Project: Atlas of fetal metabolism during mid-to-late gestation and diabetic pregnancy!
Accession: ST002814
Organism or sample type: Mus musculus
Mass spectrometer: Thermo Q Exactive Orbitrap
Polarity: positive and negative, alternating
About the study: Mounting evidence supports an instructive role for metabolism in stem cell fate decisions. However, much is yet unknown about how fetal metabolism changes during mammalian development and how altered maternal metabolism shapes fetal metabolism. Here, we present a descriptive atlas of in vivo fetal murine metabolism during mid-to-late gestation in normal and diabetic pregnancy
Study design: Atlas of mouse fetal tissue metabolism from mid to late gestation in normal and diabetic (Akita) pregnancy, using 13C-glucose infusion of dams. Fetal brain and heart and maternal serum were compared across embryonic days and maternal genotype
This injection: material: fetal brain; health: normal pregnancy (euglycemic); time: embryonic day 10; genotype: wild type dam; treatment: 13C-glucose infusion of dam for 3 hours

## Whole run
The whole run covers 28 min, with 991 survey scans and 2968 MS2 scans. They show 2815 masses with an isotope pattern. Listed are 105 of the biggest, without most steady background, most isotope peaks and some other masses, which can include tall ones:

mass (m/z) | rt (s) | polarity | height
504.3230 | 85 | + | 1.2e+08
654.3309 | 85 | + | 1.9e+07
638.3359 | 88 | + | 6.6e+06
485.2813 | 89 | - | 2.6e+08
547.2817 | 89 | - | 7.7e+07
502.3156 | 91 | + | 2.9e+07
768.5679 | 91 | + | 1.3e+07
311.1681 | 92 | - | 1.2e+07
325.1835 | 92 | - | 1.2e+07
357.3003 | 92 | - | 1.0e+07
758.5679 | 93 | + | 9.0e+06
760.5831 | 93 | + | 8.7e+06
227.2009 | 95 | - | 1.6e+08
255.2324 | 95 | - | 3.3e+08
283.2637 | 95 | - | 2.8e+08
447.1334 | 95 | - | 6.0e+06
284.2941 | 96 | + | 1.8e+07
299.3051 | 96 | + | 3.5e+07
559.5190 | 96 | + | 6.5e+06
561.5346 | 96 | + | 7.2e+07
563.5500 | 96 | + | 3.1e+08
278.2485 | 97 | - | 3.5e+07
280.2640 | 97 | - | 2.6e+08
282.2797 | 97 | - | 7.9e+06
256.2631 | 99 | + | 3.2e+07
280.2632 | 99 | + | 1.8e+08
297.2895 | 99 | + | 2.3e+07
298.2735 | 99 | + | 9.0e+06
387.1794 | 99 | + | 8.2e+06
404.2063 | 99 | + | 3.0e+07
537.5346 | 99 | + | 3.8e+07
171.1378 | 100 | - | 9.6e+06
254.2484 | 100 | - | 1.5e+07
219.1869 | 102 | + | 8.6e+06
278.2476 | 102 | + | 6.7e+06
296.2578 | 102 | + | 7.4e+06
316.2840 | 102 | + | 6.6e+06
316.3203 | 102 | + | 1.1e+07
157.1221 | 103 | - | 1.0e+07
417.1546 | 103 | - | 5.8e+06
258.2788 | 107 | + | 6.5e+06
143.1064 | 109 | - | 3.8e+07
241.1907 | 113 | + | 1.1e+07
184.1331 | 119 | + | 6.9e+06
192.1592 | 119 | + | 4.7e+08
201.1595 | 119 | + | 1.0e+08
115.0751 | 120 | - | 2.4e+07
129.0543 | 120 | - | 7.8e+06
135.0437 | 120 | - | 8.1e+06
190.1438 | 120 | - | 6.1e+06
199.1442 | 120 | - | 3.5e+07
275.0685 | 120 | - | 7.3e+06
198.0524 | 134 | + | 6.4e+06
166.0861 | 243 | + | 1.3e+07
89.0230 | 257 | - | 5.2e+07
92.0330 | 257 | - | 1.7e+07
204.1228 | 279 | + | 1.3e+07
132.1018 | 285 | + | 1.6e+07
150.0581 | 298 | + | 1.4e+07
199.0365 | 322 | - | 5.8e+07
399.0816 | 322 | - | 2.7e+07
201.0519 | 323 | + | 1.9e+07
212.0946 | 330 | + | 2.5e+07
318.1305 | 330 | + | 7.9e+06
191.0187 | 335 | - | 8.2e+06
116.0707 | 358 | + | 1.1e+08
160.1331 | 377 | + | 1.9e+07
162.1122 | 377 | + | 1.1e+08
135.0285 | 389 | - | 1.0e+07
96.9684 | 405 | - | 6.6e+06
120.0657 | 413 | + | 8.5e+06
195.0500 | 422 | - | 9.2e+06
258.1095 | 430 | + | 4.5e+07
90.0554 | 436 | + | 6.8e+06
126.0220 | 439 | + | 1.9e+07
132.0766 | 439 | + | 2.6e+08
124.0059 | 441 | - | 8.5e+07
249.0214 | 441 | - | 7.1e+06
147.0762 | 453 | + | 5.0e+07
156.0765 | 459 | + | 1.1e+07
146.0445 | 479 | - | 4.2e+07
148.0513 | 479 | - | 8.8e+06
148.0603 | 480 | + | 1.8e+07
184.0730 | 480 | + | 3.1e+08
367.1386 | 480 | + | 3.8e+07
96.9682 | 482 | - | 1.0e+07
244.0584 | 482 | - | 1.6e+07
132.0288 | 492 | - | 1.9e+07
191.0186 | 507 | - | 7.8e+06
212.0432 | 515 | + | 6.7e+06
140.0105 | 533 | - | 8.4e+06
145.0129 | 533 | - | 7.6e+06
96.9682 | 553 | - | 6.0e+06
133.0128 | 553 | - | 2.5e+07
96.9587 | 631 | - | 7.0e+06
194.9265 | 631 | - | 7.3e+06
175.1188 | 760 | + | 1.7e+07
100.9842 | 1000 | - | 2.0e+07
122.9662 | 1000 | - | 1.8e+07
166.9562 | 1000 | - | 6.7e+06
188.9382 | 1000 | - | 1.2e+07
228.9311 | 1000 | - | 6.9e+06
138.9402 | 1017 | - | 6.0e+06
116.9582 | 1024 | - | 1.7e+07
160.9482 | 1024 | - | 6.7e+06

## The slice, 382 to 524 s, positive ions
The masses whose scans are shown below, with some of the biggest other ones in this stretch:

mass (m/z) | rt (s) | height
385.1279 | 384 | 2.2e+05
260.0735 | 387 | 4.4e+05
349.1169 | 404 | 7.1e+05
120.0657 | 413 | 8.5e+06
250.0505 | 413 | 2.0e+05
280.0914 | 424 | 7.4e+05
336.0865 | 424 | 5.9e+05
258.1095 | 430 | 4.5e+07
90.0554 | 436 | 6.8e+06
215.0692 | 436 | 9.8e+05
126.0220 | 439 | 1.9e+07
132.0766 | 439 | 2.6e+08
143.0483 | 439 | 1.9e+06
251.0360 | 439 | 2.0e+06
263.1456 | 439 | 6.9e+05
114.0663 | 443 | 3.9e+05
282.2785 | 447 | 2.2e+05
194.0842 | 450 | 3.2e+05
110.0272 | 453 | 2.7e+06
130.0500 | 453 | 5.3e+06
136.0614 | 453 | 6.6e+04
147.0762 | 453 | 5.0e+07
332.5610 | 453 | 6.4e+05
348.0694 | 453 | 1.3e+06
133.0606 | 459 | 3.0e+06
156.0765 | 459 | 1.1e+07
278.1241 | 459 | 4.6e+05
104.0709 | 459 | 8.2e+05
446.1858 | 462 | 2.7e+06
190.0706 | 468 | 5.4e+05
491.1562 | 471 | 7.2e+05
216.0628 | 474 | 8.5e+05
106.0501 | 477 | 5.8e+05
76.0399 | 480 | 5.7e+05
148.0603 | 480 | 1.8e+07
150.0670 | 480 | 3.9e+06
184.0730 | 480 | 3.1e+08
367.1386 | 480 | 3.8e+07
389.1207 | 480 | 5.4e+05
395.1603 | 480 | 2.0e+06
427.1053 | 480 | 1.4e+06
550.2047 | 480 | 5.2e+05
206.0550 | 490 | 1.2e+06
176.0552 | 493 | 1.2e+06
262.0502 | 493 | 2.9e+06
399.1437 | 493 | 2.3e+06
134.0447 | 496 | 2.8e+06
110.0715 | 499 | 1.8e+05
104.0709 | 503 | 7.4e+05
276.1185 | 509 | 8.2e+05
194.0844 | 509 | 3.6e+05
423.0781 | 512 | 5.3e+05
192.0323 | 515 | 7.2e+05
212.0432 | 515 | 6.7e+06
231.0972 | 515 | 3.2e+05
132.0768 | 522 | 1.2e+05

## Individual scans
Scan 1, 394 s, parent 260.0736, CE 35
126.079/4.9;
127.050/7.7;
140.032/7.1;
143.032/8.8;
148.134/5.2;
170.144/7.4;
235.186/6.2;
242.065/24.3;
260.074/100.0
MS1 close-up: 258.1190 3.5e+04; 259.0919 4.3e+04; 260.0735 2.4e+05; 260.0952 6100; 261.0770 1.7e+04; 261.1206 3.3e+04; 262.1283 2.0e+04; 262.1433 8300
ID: Ion formula probably C8H15NNaO7+. (p = 0.83).
Peak assignments: 140.032 C4H7NNaO3+; 143.032 C4H8NaO4+; 242.065 C8H13NNaO6+; 260.074 C8H15NNaO7+ precursor
Candidates for C8H15NO7 [M+Na]+, with the chance of each: O=C(CO)NC1C(O)OC(CO)C(O)C1O: 0.16; N-acetyl-glucosaminic acid, CC(=O)NC(C(=O)O)C(O)C(O)C(O)CO: 0.08; CC(=O)ONC1C(O)OC(CO)C(O)C1O: 0.06; CC(=O)NC1C(O)C(O)C(CO)OC1(O)O: 0.03; something else: 0.67

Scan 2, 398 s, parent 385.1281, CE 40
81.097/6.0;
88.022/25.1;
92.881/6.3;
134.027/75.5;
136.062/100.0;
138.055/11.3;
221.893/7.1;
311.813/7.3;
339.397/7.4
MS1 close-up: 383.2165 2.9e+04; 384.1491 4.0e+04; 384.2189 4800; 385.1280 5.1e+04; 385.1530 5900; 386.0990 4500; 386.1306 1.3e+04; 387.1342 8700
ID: Likely S-adenosylhomocysteine, Nc1ncnc2c1ncn2C1OC(CSCCC(N)C(=O)O)C(O)C1O (C14H20N6O5S, [M+H]+). (p = 0.89). Class: 5'-deoxyribonucleosides.
Peak assignments: 88.022 C3H6NS+; 134.027 C4H8NO2S+; 136.062 C5H6N5+ protonated adenine; 138.055 C7H8NO2+
Candidates for C14H20N6O5S [M+H]+, with the chance of each: S-adenosylhomocysteine, Nc1ncnc2c1ncn2C1OC(CSCCC(N)C(=O)O)C(O)C1O: 0.89; something else: 0.11

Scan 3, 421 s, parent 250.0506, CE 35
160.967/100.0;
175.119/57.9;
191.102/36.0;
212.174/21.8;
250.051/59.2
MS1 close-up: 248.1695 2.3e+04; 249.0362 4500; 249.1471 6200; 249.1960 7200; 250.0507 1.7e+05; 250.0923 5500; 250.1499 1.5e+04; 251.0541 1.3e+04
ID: Composition C7H17KNO4S+; not identified further. This ion alone may not settle the call.

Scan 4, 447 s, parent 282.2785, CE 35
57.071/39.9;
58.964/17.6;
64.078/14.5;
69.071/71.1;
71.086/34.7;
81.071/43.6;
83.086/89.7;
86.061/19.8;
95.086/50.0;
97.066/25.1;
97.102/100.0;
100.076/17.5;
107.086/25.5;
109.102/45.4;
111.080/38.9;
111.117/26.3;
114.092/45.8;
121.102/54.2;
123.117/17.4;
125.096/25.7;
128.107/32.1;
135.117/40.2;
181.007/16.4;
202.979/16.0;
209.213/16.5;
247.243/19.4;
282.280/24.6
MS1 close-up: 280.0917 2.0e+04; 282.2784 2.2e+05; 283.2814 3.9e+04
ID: C18H36NO+; most likely C18H35NO as [M+H]+. No structure assigned. (p = 0.73).
Peak assignments: 57.071 C4H9+; 69.071 C5H9+; 71.086 C5H11+; 81.071 C6H9+; 83.086 C6H11+; 86.061 C4H8NO+; 95.086 C7H11+; 97.066 C6H9O+; 97.102 C7H13+; 100.076 C5H10NO+; 107.086 C8H11+; 109.102 C8H13+; 111.080 C7H11O+; 111.117 C8H15+; 114.092 C6H12NO+; 121.102 C9H13+; 123.117 C9H15+; 125.096 C8H13O+; 128.107 C7H14NO+; 135.117 C10H15+; 247.243 C18H31+; 282.280 C18H36NO+ precursor

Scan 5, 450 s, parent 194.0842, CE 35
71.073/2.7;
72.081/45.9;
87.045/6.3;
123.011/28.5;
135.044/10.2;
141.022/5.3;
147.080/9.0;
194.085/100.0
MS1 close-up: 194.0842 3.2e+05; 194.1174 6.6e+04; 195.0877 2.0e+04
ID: Ion formula probably C7H16NO3S+. (p = 0.77).
Peak assignments: 72.081 C4H10N+; 87.045 C4H7O2+; 123.011 C3H7O3S+; 194.085 C7H16NO3S+ precursor

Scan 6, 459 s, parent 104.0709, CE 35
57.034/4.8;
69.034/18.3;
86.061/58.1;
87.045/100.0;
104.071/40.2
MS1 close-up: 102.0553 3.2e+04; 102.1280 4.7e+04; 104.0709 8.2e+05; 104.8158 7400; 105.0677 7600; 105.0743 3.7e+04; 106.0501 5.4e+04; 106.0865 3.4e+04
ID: Likely gamma-Aminobutyric acid, NCCCC(=O)O (C4H9NO2, [M+H]+). (p = 0.75).
Peak assignments: 57.034 C3H5O+; 69.034 C4H5O+; 86.061 C4H8NO+; 87.045 C4H7O2+; 104.071 C4H10NO2+ precursor
Candidates for C4H9NO2 [M+H]+, with the chance of each: gamma-Aminobutyric acid, NCCCC(=O)O: 0.75; something else: 0.25

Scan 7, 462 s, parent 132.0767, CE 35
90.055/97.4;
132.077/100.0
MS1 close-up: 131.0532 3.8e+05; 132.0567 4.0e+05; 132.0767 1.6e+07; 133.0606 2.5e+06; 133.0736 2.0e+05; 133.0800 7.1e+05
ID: Likely Creatine, CN(CC(=O)O)C(=N)N (C4H9N3O2, [M+H]+). (p = 0.85). Class: Carboxylic acids and derivatives.
Peak assignments: 90.055 C3H8NO2+; 132.077 C4H10N3O2+ precursor
Candidates for C4H9N3O2 [M+H]+, with the chance of each: Creatine, CN(CC(=O)O)C(=N)N: 0.85; something else: 0.15

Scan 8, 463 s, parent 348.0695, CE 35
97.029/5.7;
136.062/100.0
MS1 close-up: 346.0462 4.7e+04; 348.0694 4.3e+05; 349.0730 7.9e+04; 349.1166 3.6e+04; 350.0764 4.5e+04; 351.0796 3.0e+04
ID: Likely adenosine 5'-monophosphate, Nc1ncnc2c1ncn2C1OC(COP(=O)(O)O)C(O)C1O (C10H14N5O7P, [M+H]+). (p = 0.78). Class: Purine nucleotides.
Peak assignments: 97.029 C5H5O2+; 136.062 C5H6N5+ protonated adenine
Candidates for C10H14N5O7P [M+H]+, with the chance of each: adenosine 5'-monophosphate, Nc1ncnc2c1ncn2C1OC(COP(=O)(O)O)C(O)C1O: 0.78; 2'-Adenylic acid, Nc1ncnc2c1ncn2C1OC(CO)C(O)C1OP(=O)(O)O: 0.04; something else: 0.18

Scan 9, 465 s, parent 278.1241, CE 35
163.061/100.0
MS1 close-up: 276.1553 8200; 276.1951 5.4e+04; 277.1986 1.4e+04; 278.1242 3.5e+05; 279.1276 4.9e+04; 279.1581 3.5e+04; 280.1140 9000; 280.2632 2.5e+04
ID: Likely Queuine, Nc1nc2[nH]cc(CNC3C=CC(O)C3O)c2c(=O)[nH]1 (C12H15N5O3, [M+H]+). (p = 0.82). Class: Pyrrolopyrimidines.
Peak assignments: 163.061 C7H7N4O+
Candidates for C12H15N5O3 [M+H]+, with the chance of each: Queuine, Nc1nc2[nH]cc(CNC3C=CC(O)C3O)c2c(=O)[nH]1: 0.82; something else: 0.18

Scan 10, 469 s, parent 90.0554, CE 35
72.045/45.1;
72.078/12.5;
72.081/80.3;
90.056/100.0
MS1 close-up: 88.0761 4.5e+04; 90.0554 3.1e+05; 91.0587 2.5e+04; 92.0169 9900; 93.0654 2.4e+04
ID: Elutes with scan 7, which has this ion among its fragments, so it may be a piece formed before the scan. Without that clue: C3H8NO2+; most likely C3H7NO2 as [M+H]+. No structure assigned.

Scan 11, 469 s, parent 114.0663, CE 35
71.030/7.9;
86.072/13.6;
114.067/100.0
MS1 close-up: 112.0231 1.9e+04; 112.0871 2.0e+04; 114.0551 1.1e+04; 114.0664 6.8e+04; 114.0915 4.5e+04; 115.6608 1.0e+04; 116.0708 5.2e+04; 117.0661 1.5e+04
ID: [M+H]+ of C4H7N3O; best candidate, uncertain: Creatinine, CN1CC(=O)NC1=N. (p = 0.63).
Peak assignments: 86.072 C3H8N3+; 114.067 C4H8N3O+ precursor
Candidates, with the chance of each: Creatinine, CN1CC(=O)NC1=N as [M+H]+: 0.63; Creatine, CN(CC(=O)O)C(=N)N as [M+H-H2O]+: 0.03; something else: 0.34

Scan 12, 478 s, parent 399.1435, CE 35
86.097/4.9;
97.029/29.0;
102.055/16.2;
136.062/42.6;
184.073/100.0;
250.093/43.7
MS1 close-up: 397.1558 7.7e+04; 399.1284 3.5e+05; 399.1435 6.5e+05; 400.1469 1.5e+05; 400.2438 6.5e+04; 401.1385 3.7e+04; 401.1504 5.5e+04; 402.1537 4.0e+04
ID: Low-mass fragments fit 102.055 C4H8NO2+, 97.029 C5H5O2+. No formula scored well. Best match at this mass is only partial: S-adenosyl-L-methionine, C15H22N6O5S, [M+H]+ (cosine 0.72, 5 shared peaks).

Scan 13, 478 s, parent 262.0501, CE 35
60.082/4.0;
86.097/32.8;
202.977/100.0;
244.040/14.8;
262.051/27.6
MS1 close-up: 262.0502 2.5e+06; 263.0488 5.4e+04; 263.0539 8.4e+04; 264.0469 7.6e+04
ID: Neutral losses: H2O to 244.040, C3H9N to 202.977. Ranked ion formulas (unconfirmed): C6H17NO6PS+ 0.44; C11H13NNaO3S+ 0.35; C10H14Cl2N3O+ 0.12. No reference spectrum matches.

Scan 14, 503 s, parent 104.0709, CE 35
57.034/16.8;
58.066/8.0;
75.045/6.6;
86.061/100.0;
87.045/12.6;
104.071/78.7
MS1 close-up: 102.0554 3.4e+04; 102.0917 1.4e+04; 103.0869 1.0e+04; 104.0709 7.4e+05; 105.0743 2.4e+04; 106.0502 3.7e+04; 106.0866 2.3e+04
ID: [M+H]+ of C4H9NO2; best candidate, uncertain: 3-aminoisobutanoic acid, CC(CN)C(=O)O. (p = 0.62).
Peak assignments: 57.034 C3H5O+; 58.066 C3H8N+; 75.045 C3H7O2+; 86.061 C4H8NO+; 87.045 C4H7O2+; 104.071 C4H10NO2+ precursor
Candidates for C4H9NO2 [M+H]+, with the chance of each: 3-aminoisobutanoic acid, CC(CN)C(=O)O: 0.62; something else: 0.38

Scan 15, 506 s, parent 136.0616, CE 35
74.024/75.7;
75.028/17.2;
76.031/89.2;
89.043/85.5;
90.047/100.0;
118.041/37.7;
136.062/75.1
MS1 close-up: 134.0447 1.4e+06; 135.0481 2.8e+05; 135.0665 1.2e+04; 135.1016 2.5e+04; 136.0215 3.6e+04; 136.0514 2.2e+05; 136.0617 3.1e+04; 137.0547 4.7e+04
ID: Ion formula probably C5H6N5+. Some main peaks are unassigned, so the spectrum may be mixed. The spectrum may be mixed.

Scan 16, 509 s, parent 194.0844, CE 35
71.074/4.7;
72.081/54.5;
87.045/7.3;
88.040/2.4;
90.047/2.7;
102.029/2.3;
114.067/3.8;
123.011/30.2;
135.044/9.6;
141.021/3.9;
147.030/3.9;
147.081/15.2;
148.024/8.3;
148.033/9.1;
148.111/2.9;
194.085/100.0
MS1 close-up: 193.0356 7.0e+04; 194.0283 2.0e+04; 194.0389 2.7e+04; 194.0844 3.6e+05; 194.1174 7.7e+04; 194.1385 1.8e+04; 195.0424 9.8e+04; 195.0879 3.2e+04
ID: Ion formula probably C7H16NO3S+. (p = 0.77).
Peak assignments: 72.081 C4H10N+; 87.045 C4H7O2+; 88.040 C3H6NO2+; 123.011 C3H7O3S+; 194.085 C7H16NO3S+ precursor

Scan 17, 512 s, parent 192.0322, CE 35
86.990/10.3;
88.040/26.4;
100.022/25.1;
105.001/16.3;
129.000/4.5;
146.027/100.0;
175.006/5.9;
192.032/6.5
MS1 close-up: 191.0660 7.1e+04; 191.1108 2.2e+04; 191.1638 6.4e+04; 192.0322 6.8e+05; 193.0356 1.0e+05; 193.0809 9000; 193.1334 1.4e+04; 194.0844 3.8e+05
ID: [M+H]+ of C6H9NO4S; best candidate, uncertain: 2-methyl-1,3-thiazolidine-2,4-dicarboxylic acid, CC1(C(=O)O)NC(C(=O)O)CS1. (p = 0.50).
Peak assignments: 86.990 C3H3OS+; 88.040 C3H6NO2+; 100.022 C4H6NS+; 105.001 C3H5O2S+; 129.000 C5H5O2S+; 146.027 C5H8NO2S+; 175.006 C6H7O4S+; 192.032 C6H10NO4S+ precursor
Candidates for C6H9NO4S [M+H]+, with the chance of each: 2-methyl-1,3-thiazolidine-2,4-dicarboxylic acid, CC1(C(=O)O)NC(C(=O)O)CS1: 0.50; 2-(carboxymethyl)-1,3-thiazolidine-4-carboxylic acid, O=C(O)CC1NC(C(=O)O)CS1: 0.08; 2-methyl-1,3-thiazolidine-2,5-dicarboxylic acid, CC1(C(=O)O)NCC(C(=O)O)S1: 0.05; thiomorpholine-3,5-dicarboxylic acid, O=C(O)C1CSCC(C(=O)O)N1: 0.04; something else: 0.33

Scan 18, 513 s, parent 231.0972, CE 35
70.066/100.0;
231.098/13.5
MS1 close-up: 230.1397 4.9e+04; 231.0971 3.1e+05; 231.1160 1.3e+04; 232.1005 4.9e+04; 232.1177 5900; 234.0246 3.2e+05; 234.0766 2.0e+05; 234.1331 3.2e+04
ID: [M+H]+ of C9H14N2O5; a weak lead is H-Pro-Asp-OH, O=C(O)CC(NC(=O)C1CCCN1)C(=O)O or something close to it. (p = 0.53).
Peak assignments: 70.066 C4H8N+; 231.098 C9H15N2O5+ precursor

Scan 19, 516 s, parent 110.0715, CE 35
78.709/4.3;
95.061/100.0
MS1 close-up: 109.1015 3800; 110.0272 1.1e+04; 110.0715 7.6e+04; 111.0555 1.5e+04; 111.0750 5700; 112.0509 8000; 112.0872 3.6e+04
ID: Ion formula probably C5H8N3+. A better scan would help confirm this.

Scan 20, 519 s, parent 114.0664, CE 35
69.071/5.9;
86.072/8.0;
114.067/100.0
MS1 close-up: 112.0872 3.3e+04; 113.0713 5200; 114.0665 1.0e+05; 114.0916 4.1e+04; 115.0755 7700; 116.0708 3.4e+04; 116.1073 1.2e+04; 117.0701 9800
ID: [M+H]+ of C4H7N3O; best candidate, uncertain: Creatinine, CN1CC(=O)NC1=N. A better scan would help confirm this. (p = 0.58).
Peak assignments: 86.072 C3H8N3+; 114.067 C4H8N3O+ precursor
Candidates, with the chance of each: Creatinine, CN1CC(=O)NC1=N as [M+H]+: 0.58; Creatine, CN(CC(=O)O)C(=N)N as [M+H-H2O]+: 0.06; something else: 0.36

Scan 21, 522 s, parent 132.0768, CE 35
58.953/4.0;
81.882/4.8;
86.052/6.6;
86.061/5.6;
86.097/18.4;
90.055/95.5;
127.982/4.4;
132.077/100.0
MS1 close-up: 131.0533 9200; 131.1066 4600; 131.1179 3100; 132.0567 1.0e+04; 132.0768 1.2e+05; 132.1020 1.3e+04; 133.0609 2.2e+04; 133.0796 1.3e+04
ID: [M+H]+ of C4H9N3O2; best candidate, uncertain: Creatine, CN(CC(=O)O)C(=N)N. (p = 0.67). Class: Carboxylic acids and derivatives.
Peak assignments: 90.055 C3H8NO2+; 132.077 C4H10N3O2+ precursor
Candidates for C4H9N3O2 [M+H]+, with the chance of each: Creatine, CN(CC(=O)O)C(=N)N: 0.67; something else: 0.33

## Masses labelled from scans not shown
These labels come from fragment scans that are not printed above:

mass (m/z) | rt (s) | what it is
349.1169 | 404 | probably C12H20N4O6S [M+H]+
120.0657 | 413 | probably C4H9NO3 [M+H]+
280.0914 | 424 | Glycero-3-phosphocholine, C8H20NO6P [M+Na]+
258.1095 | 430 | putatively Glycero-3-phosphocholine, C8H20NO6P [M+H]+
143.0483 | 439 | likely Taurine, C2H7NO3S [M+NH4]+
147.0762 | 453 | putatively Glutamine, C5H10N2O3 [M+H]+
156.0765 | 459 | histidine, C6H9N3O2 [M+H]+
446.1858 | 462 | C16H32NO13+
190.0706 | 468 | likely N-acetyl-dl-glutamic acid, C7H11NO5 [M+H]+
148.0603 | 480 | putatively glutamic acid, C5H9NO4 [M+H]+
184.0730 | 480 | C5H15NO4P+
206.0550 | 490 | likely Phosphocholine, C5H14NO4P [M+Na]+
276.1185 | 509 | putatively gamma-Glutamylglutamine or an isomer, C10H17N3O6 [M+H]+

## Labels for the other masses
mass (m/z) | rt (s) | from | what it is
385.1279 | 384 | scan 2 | likely S-adenosylhomocysteine, C14H20N6O5S [M+H]+
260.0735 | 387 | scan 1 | tentatively C8H15NNaO7+
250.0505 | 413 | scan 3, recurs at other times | probably C7H17KNO4S+ (perhaps background, or a peak's tail)
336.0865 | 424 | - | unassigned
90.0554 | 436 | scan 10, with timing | C3H8NO2+, probably an in-source fragment of the molecule that gives 132.0766 (likely Creatine)
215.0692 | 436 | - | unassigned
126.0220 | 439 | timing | probably [M+H]+ of the molecule that gives 143.0483 (likely Taurine)
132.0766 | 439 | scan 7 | likely Creatine, C4H9N3O2 [M+H]+
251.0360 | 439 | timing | probably [2M+H]+ of the molecule that gives 143.0483 (likely Taurine)
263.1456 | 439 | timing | probably [2M+H]+ of the molecule that gives 132.0766 (likely Creatine)
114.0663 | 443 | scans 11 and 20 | tentatively Creatinine, C4H7N3O [M+H]+
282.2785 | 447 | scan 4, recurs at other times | probably C18H35NO [M+H]+ (perhaps background, or a peak's tail)
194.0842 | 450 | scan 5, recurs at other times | tentatively C7H16NO3S+ (perhaps background, or a peak's tail)
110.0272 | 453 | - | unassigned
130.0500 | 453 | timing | probably [M+H-NH3]+ of the molecule that gives 147.0762 (putatively Glutamine)
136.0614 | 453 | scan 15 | tentatively C5H6N5+ (the spectrum may be mixed)
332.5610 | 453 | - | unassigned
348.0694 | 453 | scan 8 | likely adenosine 5'-monophosphate, C10H14N5O7P [M+H]+
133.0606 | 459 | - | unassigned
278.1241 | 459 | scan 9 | likely Queuine, C12H15N5O3 [M+H]+
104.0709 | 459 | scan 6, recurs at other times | likely gamma-Aminobutyric acid, C4H9NO2 [M+H]+ (perhaps background, or a peak's tail)
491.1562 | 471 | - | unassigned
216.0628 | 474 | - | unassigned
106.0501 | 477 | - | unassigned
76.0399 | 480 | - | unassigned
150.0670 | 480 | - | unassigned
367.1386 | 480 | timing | probably [2M+H]+ of the molecule that gives 184.0730 (C5H14NO4P)
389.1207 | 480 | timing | probably [2M+Na]+ of the molecule that gives 184.0730 (C5H14NO4P)
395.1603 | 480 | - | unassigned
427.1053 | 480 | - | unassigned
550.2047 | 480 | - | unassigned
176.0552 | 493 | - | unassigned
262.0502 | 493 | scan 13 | unassigned
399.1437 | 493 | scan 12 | unassigned
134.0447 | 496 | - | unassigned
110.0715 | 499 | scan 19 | tentatively C5H8N3+
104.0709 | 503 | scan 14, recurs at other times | tentatively 3-aminoisobutanoic acid, C4H9NO2 [M+H]+ (perhaps background, or a peak's tail)
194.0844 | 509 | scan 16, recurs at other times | tentatively C7H16NO3S+ (perhaps background, or a peak's tail)
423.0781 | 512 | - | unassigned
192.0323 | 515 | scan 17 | tentatively 2-methyl-1,3-thiazolidine-2,4-dicarboxylic acid, C6H9NO4S [M+H]+
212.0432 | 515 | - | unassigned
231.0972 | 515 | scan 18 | tentatively H-Pro-Asp-OH or an isomer, C9H14N2O5 [M+H]+
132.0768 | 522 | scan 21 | tentatively Creatine, C4H9N3O2 [M+H]+

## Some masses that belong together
- At 439 s, 3 masses probably come from one molecule, likely Creatine (C4H9N3O2): 132.0766 [M+H]+, 263.1456 [2M+H]+ and 90.0554 fragment.
- At 439 s, 3 masses probably come from one molecule, likely Taurine (C2H7NO3S): 143.0483 [M+NH4]+, 126.0220 [M+H]+ and 251.0360 [2M+H]+.
- At 453 s, 2 masses probably come from one molecule, putatively Glutamine (C5H10N2O3): 147.0762 [M+H]+ and 130.0500 [M+H-NH3]+.
- At 480 s, 3 masses probably come from one molecule, C5H14NO4P: 184.0730 [M+H]+, 367.1386 [2M+H]+ and 389.1207 [2M+Na]+.